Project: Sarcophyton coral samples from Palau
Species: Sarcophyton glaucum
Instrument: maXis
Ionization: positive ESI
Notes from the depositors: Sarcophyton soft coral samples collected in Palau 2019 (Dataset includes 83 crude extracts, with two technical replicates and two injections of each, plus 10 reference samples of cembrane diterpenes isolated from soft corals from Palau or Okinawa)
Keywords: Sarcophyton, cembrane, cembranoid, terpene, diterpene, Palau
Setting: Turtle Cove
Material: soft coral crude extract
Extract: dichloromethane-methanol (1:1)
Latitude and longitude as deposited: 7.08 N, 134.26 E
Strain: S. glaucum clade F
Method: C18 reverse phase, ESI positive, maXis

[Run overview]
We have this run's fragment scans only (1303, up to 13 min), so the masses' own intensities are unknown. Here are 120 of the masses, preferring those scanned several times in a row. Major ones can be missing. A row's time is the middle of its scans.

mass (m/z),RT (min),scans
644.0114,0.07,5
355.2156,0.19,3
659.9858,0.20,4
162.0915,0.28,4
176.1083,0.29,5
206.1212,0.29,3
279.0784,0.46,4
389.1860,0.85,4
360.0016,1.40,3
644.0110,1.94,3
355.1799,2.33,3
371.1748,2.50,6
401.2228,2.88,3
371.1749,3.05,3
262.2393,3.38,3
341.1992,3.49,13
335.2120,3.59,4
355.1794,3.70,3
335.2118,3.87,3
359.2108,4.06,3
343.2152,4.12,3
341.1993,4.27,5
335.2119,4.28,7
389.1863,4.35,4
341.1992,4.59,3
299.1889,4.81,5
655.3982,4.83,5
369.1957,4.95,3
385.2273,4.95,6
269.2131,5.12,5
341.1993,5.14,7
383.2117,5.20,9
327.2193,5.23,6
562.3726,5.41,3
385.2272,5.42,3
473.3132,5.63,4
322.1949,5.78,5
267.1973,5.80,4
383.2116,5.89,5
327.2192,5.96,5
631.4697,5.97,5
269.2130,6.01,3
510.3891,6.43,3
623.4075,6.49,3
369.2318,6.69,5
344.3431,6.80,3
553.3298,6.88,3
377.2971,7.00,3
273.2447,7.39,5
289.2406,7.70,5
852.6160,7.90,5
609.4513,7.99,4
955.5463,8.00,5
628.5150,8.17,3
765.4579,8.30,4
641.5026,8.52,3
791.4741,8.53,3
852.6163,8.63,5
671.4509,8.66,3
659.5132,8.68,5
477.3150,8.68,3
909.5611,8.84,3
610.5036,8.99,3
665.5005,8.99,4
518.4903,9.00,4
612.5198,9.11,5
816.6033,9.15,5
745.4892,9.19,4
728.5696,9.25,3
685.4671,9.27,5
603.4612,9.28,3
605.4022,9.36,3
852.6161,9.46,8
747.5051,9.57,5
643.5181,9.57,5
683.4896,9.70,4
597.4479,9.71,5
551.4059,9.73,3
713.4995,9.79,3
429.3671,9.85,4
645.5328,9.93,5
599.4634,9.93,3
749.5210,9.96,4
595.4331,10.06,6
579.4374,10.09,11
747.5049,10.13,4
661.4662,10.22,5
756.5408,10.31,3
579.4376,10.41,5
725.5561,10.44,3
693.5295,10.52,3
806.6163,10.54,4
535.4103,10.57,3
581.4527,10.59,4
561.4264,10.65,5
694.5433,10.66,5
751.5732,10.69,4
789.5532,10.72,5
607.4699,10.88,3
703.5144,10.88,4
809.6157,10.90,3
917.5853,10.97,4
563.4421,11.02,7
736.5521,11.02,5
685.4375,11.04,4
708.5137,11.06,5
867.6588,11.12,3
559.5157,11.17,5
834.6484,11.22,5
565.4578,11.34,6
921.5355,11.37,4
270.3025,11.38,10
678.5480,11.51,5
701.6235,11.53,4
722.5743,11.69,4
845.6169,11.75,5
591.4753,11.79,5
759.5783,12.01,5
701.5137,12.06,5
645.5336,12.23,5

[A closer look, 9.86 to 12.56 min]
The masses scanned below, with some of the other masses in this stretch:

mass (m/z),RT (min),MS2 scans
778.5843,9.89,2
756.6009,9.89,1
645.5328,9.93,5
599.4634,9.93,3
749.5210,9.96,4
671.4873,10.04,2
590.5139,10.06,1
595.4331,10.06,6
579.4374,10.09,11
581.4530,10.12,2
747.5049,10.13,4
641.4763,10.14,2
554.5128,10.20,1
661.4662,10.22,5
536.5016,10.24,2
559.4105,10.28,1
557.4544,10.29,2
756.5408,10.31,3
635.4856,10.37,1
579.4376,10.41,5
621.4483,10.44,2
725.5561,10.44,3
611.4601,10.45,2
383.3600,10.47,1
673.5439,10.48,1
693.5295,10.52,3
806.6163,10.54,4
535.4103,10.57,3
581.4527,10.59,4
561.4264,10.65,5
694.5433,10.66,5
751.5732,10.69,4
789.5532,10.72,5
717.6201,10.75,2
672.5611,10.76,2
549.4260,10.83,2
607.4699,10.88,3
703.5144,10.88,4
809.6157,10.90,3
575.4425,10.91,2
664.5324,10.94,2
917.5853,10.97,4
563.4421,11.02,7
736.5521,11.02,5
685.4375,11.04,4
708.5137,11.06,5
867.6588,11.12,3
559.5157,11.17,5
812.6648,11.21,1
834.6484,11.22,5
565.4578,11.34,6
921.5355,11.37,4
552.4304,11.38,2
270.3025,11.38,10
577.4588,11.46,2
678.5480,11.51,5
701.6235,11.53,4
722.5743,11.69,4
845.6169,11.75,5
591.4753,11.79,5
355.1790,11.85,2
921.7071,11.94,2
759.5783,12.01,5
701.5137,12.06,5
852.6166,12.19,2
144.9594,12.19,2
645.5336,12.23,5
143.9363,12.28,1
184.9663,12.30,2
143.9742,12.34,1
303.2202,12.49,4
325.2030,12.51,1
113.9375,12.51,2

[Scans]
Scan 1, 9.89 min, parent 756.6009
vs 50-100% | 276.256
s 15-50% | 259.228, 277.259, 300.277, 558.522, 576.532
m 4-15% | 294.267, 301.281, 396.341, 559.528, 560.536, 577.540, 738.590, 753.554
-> Tentative composition C43H82NO9+. A better scan would help confirm this.

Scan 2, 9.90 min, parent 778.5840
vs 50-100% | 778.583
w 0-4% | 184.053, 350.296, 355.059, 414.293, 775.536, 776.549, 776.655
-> Tentative composition C43H81NNaO9+. Another ion of the same compound would help confirm this.

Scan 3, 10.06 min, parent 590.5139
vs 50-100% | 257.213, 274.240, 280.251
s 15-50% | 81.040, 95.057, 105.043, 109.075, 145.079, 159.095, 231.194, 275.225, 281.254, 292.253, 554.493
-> Precursor loses 2 H2O to 554.493.

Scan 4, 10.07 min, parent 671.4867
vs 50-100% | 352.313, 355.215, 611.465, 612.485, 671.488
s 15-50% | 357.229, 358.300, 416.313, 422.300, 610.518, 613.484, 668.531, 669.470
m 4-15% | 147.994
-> Tentative composition C39H68NaO7+. A better scan would help confirm this.

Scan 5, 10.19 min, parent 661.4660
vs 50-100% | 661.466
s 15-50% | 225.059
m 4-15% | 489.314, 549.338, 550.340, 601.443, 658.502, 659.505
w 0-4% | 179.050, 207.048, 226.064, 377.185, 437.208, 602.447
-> Tentative composition C37H66NaO8+.

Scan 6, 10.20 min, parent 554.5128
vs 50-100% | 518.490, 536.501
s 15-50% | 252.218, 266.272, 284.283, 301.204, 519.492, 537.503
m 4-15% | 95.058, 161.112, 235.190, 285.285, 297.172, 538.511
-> Precursor loses H2O to 536.501, 2 H2O to 518.490.

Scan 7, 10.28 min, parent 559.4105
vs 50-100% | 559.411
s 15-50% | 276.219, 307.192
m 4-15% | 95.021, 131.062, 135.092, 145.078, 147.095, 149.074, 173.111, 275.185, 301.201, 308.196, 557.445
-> No confident match or formula.

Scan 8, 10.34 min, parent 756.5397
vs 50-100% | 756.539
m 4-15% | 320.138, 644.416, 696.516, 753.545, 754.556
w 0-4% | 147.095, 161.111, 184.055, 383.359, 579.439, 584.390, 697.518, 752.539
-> Precursor loses C2H4O2 to 696.516.

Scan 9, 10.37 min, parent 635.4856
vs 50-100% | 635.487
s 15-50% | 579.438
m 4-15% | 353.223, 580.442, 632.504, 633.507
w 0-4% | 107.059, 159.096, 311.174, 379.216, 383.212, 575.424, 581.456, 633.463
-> Tentative formulas, best first: C33H67N2O9+ 0.12.

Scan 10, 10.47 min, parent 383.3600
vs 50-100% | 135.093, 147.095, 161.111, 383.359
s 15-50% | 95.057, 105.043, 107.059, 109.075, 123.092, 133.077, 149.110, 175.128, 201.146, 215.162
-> Low-mass fragments fit 123.092 C7H11N2+.

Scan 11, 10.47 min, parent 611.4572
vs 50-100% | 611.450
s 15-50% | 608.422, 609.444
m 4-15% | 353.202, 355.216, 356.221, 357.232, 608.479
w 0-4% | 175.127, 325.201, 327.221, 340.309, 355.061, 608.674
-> No confident match or formula.

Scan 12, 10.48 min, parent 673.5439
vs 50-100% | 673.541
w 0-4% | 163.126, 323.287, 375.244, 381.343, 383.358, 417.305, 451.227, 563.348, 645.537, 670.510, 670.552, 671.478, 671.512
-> Tentative composition C42H73O6+. A better scan would help confirm this.

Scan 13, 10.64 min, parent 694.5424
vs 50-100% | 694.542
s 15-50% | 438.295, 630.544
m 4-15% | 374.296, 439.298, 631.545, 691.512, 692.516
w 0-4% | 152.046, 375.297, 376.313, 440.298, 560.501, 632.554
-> Reads as inorganic or metal-containing ion. A better scan would help confirm this. Estimated probability 0.59.

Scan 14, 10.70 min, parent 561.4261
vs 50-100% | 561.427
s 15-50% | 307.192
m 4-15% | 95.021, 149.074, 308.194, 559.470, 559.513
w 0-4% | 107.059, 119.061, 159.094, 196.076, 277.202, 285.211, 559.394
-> Low-mass fragments fit 119.061 C7H7N2+.

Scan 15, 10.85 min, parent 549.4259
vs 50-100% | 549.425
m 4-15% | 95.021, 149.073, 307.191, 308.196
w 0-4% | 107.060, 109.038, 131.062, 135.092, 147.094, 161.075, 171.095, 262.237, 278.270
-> Low-mass fragments fit 135.092 C8H11N2+.

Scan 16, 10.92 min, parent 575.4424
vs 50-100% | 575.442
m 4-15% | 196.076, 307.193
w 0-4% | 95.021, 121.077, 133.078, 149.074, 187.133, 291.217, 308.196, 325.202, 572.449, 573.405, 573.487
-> Unassigned.

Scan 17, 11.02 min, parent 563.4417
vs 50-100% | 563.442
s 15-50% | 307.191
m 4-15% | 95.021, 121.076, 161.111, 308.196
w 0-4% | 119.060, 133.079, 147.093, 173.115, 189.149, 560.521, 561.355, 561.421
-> Low-mass fragments fit 121.076 C7H9N2+, 119.060 C7H7N2+.

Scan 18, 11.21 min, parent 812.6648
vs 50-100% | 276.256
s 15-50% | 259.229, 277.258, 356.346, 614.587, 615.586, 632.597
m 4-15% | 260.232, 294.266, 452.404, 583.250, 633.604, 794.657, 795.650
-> Tentative composition C47H90NO9+.

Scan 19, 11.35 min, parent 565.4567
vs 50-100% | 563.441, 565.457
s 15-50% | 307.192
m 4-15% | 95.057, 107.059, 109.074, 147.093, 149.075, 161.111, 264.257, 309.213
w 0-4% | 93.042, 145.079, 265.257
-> No confident match or formula.

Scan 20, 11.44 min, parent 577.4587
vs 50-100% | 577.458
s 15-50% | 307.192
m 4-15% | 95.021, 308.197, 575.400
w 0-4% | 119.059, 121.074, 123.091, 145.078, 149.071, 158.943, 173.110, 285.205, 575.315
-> Low-mass fragments fit 149.071 C8H9N2O+, 123.091 C7H11N2+.

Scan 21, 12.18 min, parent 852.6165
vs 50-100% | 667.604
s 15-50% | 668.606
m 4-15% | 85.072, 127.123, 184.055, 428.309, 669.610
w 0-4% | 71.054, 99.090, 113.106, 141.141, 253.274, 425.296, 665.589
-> Tentative composition C48H87NO9P+. Estimated probability 0.52.
Peaks:
  667.604 C45H79O3+

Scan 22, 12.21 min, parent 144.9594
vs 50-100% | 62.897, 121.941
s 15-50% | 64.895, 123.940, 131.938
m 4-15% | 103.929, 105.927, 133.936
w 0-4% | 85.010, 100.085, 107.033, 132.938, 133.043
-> Reads as inorganic or metal-containing ion. Estimated probability 0.80.

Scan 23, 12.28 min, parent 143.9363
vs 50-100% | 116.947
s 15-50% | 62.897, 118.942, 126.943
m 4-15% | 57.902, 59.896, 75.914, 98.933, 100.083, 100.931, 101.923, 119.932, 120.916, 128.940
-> Reads as inorganic or metal-containing ion. Estimated probability 0.80.

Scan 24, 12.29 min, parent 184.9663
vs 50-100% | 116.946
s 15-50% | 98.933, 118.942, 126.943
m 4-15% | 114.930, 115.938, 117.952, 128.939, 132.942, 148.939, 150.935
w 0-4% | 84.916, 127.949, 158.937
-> Reads as inorganic or metal-containing ion. Estimated probability 0.80.

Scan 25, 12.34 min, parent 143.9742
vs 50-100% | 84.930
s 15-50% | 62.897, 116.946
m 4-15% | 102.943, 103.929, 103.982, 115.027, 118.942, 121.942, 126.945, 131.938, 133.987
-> Reads as inorganic or metal-containing ion. Estimated probability 0.80.

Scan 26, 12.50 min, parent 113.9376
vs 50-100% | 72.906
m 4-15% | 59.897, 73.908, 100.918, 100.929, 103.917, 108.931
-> Reads as inorganic or metal-containing ion. Estimated probability 0.80.

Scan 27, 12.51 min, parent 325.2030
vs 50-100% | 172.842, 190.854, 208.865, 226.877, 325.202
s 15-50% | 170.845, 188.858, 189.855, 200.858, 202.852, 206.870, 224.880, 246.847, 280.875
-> No confident match or formula.

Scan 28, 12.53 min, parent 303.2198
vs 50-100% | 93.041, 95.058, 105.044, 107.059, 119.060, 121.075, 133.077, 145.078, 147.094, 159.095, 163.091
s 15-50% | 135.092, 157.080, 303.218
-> No annotation.

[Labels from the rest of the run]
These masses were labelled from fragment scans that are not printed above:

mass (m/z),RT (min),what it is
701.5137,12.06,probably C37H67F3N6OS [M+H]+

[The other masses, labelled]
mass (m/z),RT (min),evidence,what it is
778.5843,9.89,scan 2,tentatively C43H81NNaO9+
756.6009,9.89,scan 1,tentatively C43H82NO9+
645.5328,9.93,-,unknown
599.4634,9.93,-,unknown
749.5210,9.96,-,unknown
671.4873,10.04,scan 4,tentatively C39H68NaO7+
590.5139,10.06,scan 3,unknown
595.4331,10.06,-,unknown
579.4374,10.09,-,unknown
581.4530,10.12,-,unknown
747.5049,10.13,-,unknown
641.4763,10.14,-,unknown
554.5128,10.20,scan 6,unknown
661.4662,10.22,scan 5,tentatively C37H66NaO8+
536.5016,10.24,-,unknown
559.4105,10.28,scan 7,unknown
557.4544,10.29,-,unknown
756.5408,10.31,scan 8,unknown
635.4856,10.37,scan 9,unknown
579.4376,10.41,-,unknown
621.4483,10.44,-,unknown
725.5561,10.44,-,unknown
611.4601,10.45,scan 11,unknown
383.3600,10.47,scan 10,unknown
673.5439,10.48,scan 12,tentatively C42H73O6+
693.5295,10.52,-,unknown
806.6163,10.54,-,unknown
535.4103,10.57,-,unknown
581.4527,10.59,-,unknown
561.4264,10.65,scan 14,unknown
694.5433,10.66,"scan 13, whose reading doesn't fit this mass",unknown
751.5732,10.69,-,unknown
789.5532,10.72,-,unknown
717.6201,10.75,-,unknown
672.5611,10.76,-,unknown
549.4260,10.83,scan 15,unknown
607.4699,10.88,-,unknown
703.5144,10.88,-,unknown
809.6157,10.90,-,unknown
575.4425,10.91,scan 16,unknown
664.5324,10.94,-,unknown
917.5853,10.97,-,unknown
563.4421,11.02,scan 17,unknown
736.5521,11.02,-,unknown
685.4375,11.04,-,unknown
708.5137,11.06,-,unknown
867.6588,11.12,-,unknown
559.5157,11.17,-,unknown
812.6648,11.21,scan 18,tentatively C47H90NO9+
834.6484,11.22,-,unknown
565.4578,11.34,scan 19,unknown
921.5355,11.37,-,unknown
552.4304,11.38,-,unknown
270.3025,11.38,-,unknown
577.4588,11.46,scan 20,unknown
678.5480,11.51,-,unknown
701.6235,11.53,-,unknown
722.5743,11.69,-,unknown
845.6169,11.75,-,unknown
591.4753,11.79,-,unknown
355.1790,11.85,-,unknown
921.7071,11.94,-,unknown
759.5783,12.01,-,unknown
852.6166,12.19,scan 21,tentatively C48H87NO9P+
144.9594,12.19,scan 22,probably an inorganic or metal-containing ion
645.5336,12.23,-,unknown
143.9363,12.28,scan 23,probably an inorganic or metal-containing ion
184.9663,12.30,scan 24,probably an inorganic or metal-containing ion
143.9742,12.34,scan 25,probably an inorganic or metal-containing ion
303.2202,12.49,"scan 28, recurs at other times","unknown (perhaps background, or a peak's tail)"
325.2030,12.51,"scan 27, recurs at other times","unknown (perhaps background, or a peak's tail)"
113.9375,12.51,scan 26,probably an inorganic or metal-containing ion